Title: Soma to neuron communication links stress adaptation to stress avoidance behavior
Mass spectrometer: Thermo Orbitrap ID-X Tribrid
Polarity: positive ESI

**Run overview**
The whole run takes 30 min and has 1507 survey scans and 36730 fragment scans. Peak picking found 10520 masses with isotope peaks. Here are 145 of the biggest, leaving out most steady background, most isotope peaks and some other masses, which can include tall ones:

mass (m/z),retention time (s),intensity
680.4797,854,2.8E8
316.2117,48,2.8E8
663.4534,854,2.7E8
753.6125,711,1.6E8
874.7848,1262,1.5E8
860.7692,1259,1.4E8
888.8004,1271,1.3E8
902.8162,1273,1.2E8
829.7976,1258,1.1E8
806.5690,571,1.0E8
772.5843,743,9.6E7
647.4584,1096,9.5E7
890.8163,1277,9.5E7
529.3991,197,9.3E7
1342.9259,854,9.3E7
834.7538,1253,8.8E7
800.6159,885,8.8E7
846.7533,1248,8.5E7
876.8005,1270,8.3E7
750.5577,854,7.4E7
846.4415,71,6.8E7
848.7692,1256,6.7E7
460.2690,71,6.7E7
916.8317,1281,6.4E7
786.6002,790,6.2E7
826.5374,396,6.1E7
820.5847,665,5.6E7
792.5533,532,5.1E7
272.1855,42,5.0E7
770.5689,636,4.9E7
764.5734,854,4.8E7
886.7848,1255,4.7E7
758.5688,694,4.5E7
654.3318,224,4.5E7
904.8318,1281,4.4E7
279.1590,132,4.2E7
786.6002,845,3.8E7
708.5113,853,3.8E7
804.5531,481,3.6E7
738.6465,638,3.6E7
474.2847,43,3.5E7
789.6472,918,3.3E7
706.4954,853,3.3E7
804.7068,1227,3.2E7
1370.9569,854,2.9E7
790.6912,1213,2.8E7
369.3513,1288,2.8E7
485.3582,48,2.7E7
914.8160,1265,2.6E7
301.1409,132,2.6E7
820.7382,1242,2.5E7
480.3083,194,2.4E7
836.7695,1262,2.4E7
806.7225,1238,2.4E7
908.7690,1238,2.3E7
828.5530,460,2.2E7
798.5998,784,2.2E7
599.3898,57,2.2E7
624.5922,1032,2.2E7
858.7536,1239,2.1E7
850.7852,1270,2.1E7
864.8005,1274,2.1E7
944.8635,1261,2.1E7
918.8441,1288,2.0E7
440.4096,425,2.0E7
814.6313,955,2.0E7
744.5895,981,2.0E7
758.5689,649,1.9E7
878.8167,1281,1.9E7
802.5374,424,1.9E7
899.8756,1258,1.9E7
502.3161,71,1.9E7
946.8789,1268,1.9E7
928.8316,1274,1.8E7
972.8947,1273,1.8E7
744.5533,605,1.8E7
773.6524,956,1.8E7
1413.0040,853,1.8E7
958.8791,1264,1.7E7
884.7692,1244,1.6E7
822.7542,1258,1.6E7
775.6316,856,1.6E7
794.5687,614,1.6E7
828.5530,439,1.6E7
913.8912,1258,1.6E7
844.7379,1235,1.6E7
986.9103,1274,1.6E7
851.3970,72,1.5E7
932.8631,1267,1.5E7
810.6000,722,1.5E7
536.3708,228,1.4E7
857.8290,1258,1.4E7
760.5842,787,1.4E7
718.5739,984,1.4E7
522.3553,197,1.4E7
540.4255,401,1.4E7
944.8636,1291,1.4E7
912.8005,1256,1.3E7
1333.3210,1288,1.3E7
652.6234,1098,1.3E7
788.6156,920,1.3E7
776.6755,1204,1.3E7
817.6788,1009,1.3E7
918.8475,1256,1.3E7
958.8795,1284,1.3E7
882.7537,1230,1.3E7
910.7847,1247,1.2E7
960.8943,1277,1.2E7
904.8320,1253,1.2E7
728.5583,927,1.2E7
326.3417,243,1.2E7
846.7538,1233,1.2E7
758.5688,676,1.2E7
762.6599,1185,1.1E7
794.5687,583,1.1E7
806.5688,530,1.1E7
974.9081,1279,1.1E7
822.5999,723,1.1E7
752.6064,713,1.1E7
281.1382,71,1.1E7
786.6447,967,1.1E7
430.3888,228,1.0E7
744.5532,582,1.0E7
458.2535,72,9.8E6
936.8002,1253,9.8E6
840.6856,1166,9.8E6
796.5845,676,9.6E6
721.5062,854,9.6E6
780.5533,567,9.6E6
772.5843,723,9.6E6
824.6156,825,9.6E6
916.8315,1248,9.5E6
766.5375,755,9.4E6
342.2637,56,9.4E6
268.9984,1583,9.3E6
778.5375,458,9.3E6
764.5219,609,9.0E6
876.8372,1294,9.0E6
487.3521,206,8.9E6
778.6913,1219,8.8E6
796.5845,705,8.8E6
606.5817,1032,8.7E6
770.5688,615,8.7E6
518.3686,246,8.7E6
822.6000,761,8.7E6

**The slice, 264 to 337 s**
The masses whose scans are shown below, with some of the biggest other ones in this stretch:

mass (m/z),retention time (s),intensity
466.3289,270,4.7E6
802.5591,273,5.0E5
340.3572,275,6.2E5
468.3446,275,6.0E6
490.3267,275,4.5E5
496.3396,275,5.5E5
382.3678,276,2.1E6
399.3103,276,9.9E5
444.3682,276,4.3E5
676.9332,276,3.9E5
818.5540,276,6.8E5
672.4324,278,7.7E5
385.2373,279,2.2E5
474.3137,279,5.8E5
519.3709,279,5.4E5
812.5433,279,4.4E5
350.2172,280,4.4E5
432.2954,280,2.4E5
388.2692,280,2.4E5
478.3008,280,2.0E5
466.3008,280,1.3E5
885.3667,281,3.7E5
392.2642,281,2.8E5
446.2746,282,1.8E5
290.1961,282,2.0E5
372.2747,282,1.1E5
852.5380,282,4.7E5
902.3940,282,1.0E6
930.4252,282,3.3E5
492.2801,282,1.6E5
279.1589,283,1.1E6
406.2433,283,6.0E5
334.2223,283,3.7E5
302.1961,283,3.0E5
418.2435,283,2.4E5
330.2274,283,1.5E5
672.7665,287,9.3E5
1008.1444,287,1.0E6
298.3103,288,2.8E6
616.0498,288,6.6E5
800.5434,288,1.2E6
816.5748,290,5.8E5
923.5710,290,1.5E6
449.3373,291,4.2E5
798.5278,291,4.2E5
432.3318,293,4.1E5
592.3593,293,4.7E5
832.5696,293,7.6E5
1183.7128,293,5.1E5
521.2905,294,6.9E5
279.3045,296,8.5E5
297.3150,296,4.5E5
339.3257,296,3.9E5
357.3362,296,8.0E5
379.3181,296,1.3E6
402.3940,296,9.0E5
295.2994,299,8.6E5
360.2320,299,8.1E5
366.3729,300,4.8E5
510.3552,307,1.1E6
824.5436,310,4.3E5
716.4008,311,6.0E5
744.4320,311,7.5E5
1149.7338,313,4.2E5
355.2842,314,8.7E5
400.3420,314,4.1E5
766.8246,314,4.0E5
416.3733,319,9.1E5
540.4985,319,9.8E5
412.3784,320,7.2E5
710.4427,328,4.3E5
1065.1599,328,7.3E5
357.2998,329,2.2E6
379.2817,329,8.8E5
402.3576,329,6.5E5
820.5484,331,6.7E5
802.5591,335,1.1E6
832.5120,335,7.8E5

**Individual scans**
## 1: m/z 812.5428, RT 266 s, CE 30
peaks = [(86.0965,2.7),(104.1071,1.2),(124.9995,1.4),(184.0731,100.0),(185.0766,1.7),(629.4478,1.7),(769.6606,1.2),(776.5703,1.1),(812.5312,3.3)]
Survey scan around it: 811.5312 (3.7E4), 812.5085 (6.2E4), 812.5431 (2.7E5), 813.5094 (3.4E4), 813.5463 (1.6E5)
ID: The ion is C44H79NO10P+. Class: Glycerophospholipids.
Annotated peaks: m/z 184.0731 C5H15NO4P+

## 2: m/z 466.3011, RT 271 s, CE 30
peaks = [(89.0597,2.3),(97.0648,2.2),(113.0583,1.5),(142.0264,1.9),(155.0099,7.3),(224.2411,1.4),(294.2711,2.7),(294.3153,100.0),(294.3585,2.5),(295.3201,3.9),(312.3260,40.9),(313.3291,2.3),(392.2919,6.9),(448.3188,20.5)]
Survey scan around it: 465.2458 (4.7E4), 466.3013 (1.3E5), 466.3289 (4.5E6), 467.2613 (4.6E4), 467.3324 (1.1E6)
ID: Candidate ion formulas, none certain: C22H44NO9+, score 0.65. The spectrum may be mixed.

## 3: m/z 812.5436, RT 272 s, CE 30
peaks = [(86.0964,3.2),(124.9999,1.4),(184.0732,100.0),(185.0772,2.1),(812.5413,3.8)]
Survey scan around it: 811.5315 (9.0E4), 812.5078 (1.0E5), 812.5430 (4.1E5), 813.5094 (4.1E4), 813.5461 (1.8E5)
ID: Ion formula probably C44H79NO10P+. Class: Glycerophospholipids.
Annotated peaks: m/z 184.0732 C5H15NO4P+ | m/z 812.5413 C44H79NO10P+ precursor

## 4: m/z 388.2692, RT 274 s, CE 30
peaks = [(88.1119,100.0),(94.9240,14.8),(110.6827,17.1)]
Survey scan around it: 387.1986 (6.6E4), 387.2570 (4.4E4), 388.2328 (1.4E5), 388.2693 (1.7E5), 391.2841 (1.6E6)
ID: Ion formula probably C20H38NO6+. A better scan would help confirm this. The spectrum may be mixed.
Annotated peaks: m/z 88.1119 C5H14N+

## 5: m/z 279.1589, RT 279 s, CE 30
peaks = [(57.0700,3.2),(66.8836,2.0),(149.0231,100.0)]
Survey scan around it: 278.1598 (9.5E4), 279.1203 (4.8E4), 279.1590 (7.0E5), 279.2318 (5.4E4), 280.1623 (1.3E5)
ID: The ion is C16H23O4+. Class: Benzene and substituted derivatives.
Annotated peaks: m/z 149.0231 C8H5O3+
Ranked candidates for C16H22O4 [M+H]+: 0.26 Dibutyl phthalate, CCCCOC(=O)c1ccccc1C(=O)OCCCC | 0.11 Diisobutyl phthalate, CC(C)COC(=O)c1ccccc1C(=O)OCC(C)C | 0.09 Octyl hydrogen phthalate, CCCCCCCCOC(=O)c1ccccc1C(=O)O | 0.04 MEHP, CCCCC(CC)COC(=O)c1ccccc1C(=O)O | 0.50 not listed

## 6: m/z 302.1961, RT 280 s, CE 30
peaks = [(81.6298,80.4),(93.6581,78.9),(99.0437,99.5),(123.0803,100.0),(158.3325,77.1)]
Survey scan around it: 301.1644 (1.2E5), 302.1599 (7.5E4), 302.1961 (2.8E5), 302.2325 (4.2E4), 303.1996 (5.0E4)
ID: The ion is C15H28NO5+. A better scan would help confirm this.

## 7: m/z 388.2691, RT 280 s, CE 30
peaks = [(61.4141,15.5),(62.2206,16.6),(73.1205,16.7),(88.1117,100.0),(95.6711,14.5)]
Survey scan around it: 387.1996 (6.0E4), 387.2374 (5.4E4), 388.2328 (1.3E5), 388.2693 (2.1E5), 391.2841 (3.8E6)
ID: Ion formula probably C20H38NO6+. Another ion of the same compound would help confirm this.
Annotated peaks: m/z 88.1117 C5H14N+

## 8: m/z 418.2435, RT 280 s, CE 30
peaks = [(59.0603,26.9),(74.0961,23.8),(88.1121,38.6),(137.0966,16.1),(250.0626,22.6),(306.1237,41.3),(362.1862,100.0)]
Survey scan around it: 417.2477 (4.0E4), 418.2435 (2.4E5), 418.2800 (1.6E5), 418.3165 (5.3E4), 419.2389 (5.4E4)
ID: Small ions: 88.1121 C5H14N+, 74.0961 C4H12N+, 59.0603 C2H7N2+. The spectrum may be mixed.

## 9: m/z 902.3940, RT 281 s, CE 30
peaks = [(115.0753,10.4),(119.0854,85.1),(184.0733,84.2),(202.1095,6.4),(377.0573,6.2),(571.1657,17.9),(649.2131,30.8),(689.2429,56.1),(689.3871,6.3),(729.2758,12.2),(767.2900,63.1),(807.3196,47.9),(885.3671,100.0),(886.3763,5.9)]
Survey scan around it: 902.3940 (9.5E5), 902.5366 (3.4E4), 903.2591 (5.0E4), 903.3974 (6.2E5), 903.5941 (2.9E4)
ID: Losses from the precursor: NH3 to 885.3671. Small ions: 119.0854 C9H11+, 115.0753 C6H11O2+.

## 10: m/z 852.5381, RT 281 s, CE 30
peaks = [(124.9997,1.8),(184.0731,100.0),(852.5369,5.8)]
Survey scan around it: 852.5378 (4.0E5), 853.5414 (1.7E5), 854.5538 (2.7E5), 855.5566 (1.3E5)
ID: Ion formula probably C46H79NO11P+.
Annotated peaks: m/z 184.0731 C5H15NO4P+ | m/z 852.5369 C46H79NO11P+ precursor
Ranked candidates for C46H78NO11P [M+H]+: 0.06 CCCCCC=CCC=CCC=CCCCCC(=O)OCC(COP(=O)([O-])OCC[N+](C)(C)C)OC(=O)CCCC=CCC1C(=O)CC(O)C1C=CC(O)CCCCC | 0.04 CCCCCC=CCC=CCC=CCCCCC(=O)OC(COC(=O)CCCC=CCC1C(=O)CC(O)C1C=CC(O)CCCCC)COP(=O)([O-])OCC[N+](C)(C)C | 0.90 not listed

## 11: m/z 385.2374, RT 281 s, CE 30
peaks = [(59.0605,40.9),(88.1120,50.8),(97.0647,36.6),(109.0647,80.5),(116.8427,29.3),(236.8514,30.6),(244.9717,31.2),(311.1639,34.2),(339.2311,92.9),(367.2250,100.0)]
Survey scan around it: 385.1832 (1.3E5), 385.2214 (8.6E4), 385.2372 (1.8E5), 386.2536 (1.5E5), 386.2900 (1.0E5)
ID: Ion formula probably C24H33O4+. A better scan would help confirm this. The spectrum may be mixed.
Annotated peaks: m/z 97.0647 C6H9O+ | m/z 109.0647 C7H9O+ | m/z 311.1639 C20H23O3+ (loss of C4H10O) | m/z 339.2311 C23H31O2+ (loss of CH2O2) | m/z 367.2250 C24H31O3+ (loss of H2O)

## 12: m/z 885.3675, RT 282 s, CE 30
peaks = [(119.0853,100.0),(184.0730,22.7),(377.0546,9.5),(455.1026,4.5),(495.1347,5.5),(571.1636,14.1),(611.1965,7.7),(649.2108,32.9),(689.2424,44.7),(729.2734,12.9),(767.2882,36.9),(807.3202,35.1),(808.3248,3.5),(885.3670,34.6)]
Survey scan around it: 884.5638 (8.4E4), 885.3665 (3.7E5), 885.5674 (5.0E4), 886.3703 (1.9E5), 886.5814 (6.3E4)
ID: Losses from the precursor: C6H6 to 807.3202. Small ions: 119.0853 C9H11+.

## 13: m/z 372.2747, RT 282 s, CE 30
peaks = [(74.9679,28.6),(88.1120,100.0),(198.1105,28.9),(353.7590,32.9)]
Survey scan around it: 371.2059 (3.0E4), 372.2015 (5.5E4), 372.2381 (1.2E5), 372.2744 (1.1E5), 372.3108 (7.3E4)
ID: Ion formula probably C20H38NO5+. A better scan would help confirm this. The spectrum may be mixed.

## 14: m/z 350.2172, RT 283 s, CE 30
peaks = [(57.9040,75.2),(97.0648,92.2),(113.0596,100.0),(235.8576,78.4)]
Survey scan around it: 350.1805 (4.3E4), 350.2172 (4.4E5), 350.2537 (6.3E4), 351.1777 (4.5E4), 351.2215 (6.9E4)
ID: Ion formula probably C16H32NO7+.
Annotated peaks: m/z 97.0648 C6H9O+ | m/z 113.0596 C6H9O2+

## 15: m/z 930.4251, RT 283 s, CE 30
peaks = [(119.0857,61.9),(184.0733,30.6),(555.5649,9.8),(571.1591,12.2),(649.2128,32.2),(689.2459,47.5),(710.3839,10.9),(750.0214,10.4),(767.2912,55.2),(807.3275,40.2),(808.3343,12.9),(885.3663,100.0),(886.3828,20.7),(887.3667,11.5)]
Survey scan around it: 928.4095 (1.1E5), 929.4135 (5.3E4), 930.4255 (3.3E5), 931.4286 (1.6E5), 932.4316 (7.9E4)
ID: Losses from the precursor: C2H7N to 885.3663. Small ions: 119.0857 C9H11+.

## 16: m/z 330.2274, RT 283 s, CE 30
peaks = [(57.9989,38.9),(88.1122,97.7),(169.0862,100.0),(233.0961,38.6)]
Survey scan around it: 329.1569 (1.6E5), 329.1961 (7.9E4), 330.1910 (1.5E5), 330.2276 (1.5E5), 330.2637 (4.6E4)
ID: Ion formula probably C17H32NO5+. The spectrum may be mixed.
Annotated peaks: m/z 88.1122 C5H14N+ | m/z 169.0862 C9H13O3+

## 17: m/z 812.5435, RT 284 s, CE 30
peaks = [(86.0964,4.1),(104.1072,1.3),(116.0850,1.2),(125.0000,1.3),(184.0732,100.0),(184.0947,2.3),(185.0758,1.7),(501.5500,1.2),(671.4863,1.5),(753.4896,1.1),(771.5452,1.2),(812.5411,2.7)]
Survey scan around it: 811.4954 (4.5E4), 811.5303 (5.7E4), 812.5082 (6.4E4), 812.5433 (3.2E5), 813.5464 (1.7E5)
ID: The ion is C44H79NO10P+. Class: Glycerophospholipids.
Annotated peaks: m/z 86.0964 C5H12N+ | m/z 184.0732 C5H15NO4P+ | m/z 812.5411 C44H79NO10P+ precursor

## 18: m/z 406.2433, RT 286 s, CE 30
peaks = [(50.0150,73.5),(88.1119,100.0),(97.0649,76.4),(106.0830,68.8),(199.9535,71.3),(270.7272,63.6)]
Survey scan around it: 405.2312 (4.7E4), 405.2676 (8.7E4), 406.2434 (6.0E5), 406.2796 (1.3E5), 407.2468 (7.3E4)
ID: Ion formula probably C19H36NO8+. A better scan would help confirm this.
Annotated peaks: m/z 50.0150 C4H2+• | m/z 88.1119 C5H14N+ | m/z 97.0649 C6H9O+

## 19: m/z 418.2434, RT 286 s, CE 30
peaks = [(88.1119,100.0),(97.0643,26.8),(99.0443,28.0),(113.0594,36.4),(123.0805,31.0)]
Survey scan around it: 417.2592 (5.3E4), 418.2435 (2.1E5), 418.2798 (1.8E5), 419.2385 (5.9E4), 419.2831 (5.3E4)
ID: Ion formula probably C20H36NO8+. The spectrum may be mixed.
Annotated peaks: m/z 88.1119 C5H14N+ | m/z 97.0643 C6H9O+ | m/z 99.0443 C5H7O2+ | m/z 113.0594 C6H9O2+ | m/z 123.0805 C8H11O+

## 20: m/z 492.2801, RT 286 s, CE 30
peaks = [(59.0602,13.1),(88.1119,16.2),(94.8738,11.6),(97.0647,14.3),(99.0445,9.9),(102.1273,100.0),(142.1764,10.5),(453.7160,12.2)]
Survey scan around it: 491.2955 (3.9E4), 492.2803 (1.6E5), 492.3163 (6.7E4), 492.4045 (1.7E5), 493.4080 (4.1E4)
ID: Small ions: 102.1273 C6H16N+, 97.0647 C6H9O+, 88.1119 C5H14N+, 59.0602 C2H7N2+. The spectrum may be mixed.

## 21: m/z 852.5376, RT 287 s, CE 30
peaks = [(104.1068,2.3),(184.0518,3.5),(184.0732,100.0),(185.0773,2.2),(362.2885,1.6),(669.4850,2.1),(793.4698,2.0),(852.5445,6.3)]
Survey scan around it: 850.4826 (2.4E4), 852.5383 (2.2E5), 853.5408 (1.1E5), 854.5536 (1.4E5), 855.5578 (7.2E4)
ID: Ion formula probably C46H79NO11P+. Class: Glycerophospholipids.
Annotated peaks: m/z 184.0732 C5H15NO4P+ | m/z 852.5445 C46H79NO11P+ precursor

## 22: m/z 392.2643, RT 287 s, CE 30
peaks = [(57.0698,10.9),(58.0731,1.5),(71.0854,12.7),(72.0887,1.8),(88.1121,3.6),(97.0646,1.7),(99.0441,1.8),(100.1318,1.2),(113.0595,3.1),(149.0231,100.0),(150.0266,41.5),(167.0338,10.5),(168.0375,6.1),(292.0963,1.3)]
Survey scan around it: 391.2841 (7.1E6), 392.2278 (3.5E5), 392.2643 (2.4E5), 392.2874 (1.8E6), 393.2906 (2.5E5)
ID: Ion formula probably C19H38NO7+. Another ion of the same compound would help confirm this. The spectrum may be mixed.
Annotated peaks: m/z 57.0698 C4H9+ | m/z 71.0854 C5H11+ | m/z 149.0231 C8H5O3+ | m/z 167.0338 C8H7O4+

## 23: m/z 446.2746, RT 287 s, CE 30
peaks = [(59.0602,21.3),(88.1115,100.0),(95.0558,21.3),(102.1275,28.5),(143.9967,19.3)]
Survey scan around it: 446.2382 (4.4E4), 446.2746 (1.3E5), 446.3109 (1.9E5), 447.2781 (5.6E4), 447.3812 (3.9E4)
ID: Small ions: 102.1275 C6H16N+, 88.1115 C5H14N+, 59.0602 C2H7N2+. The spectrum may be mixed.

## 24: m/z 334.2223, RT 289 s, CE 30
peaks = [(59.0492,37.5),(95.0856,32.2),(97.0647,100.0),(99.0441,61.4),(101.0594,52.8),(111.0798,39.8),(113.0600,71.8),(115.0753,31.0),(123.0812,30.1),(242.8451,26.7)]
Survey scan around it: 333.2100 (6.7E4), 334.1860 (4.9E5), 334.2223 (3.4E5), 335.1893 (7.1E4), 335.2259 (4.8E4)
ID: Ion C16H32NO6+, likely [M+NH4]+ of C16H28O6; structure open. The spectrum may be mixed.
Annotated peaks: m/z 59.0492 C3H7O+ | m/z 95.0856 C7H11+ | m/z 97.0647 C6H9O+ | m/z 99.0441 C5H7O2+ | m/z 101.0594 C5H9O2+ | m/z 111.0798 C7H11O+ | m/z 113.0600 C6H9O2+ | m/z 115.0753 C6H11O2+

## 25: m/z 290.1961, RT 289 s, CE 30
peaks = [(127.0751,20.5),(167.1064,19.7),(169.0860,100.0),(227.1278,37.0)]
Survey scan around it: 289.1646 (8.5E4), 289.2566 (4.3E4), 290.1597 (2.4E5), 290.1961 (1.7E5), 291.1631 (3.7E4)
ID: Ion formula probably C14H28NO5+. A better scan would help confirm this. Some main peaks are unassigned, so the spectrum may be mixed. The spectrum may be mixed.

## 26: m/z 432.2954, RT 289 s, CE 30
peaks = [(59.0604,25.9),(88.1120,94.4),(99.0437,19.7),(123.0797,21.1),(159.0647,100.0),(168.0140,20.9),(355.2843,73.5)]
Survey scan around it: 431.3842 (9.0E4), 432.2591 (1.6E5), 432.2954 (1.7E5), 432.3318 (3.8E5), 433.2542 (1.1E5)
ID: Candidate ion formulas, none certain: C22H42NO7+, score 0.90. Assuming C22H42NO7+: fragments: 355.2843 C21H39O4+, 168.0140 C3H6NO7+, 159.0647 C7H11O4+, 123.0797 C8H11O+, 99.0437 C5H7O2+. The spectrum may be mixed.

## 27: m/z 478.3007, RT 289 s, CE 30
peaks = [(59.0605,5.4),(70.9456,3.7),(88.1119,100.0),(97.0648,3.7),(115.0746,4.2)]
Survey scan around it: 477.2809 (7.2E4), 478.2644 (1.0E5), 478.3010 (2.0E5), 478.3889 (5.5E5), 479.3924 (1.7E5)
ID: Small ions: 88.1119 C5H14N+, 59.0605 C2H7N2+. The spectrum may be mixed.

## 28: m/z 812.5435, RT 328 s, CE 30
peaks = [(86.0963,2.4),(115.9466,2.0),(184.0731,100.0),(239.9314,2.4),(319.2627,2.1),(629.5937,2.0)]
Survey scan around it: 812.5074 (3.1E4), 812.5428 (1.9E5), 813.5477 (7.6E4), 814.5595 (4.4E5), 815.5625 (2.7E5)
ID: Ion C44H79NO10P+, likely [M+H]+ of C44H78NO10P; structure open.
Annotated peaks: m/z 184.0731 C5H15NO4P+

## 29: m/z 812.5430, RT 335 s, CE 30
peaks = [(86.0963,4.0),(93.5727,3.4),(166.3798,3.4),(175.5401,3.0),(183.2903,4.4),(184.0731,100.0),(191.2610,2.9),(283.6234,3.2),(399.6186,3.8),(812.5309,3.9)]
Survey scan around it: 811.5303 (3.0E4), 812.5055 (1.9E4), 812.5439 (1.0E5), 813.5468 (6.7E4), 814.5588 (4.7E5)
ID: Ion formula probably C44H79NO10P+. Class: Glycerophospholipids.
Annotated peaks: m/z 184.0731 C5H15NO4P+

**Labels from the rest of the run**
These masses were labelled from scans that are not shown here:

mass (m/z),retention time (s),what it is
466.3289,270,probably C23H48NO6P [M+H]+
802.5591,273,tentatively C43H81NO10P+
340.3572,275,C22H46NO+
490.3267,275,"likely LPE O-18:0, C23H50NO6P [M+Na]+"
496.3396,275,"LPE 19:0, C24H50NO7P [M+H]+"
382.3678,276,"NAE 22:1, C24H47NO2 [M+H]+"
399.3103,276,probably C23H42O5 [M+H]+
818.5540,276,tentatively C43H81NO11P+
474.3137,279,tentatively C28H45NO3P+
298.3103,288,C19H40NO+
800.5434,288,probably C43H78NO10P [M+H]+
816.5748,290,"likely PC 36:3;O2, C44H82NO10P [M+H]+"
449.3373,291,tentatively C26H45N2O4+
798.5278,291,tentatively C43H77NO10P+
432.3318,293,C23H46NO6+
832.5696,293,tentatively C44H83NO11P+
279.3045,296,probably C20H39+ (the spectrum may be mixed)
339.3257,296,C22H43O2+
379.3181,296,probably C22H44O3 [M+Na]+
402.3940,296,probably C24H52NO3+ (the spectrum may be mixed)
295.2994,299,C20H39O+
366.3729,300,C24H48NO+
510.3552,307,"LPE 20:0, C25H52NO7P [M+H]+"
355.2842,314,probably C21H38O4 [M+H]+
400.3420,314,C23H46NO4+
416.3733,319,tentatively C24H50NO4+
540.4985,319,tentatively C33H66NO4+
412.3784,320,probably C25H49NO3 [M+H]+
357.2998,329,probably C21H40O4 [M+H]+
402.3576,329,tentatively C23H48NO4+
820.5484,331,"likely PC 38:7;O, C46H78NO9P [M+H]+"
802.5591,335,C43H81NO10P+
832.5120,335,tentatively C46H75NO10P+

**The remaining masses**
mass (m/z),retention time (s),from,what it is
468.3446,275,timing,probably [M+H]+ of the molecule that gives 490.3267 (likely LPE O-18:0)
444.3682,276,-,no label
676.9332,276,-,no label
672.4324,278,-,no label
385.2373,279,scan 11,tentatively C24H33O4+ (the spectrum may be mixed)
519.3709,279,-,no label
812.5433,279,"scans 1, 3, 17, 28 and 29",probably C44H78NO10P [M+H]+
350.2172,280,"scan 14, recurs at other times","tentatively C16H32NO7+ (perhaps background, or a peak's tail)"
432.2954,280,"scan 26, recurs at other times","no label (perhaps background, or a peak's tail)"
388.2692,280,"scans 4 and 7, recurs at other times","tentatively C20H38NO6+ (the spectrum may be mixed) (perhaps background, or a peak's tail)"
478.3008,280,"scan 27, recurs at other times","no label (perhaps background, or a peak's tail)"
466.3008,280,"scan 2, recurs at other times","no label (perhaps background, or a peak's tail)"
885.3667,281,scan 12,no label
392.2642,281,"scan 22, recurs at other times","tentatively C19H38NO7+ (the spectrum may be mixed) (perhaps background, or a peak's tail)"
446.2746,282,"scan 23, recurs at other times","no label (perhaps background, or a peak's tail)"
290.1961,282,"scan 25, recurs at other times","tentatively C14H28NO5+ (the spectrum may be mixed) (perhaps background, or a peak's tail)"
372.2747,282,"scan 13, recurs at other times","tentatively C20H38NO5+ (the spectrum may be mixed) (perhaps background, or a peak's tail)"
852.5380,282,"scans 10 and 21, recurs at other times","tentatively C46H79NO11P+ (perhaps background, or a peak's tail)"
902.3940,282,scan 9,no label
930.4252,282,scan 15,no label
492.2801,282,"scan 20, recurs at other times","no label (perhaps background, or a peak's tail)"
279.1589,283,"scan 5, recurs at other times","C16H23O4+ (perhaps background, or a peak's tail)"
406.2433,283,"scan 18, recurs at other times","tentatively C19H36NO8+ (perhaps background, or a peak's tail)"
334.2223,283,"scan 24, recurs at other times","probably C16H28O6 [M+NH4]+ (the spectrum may be mixed) (perhaps background, or a peak's tail)"
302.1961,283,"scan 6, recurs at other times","probably C15H28NO5+ (perhaps background, or a peak's tail)"
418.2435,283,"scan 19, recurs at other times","tentatively C20H36NO8+ (the spectrum may be mixed) (perhaps background, or a peak's tail)"
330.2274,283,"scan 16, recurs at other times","tentatively C17H32NO5+ (the spectrum may be mixed) (perhaps background, or a peak's tail)"
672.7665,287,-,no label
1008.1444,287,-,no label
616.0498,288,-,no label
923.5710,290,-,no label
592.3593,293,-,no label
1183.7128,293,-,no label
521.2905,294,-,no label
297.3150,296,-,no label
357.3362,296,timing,probably [M+H]+ of the molecule that gives 379.3181 (C22H44O3)
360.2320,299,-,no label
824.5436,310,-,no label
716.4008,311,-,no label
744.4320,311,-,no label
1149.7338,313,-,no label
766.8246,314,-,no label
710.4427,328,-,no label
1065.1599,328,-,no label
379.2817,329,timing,probably [M+Na]+ of the molecule that gives 357.2998 (C21H40O4)

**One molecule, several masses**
- At 275 s, 2 masses probably come from one molecule, likely LPE O-18:0 (C23H50NO6P): 490.3267 [M+Na]+ and 468.3446 [M+H]+.
- At 296 s, 2 masses probably come from one molecule, C22H44O3: 379.3181 [M+Na]+ and 357.3362 [M+H]+.
- At 329 s, 2 masses probably come from one molecule, C21H40O4: 357.2998 [M+H]+ and 379.2817 [M+Na]+.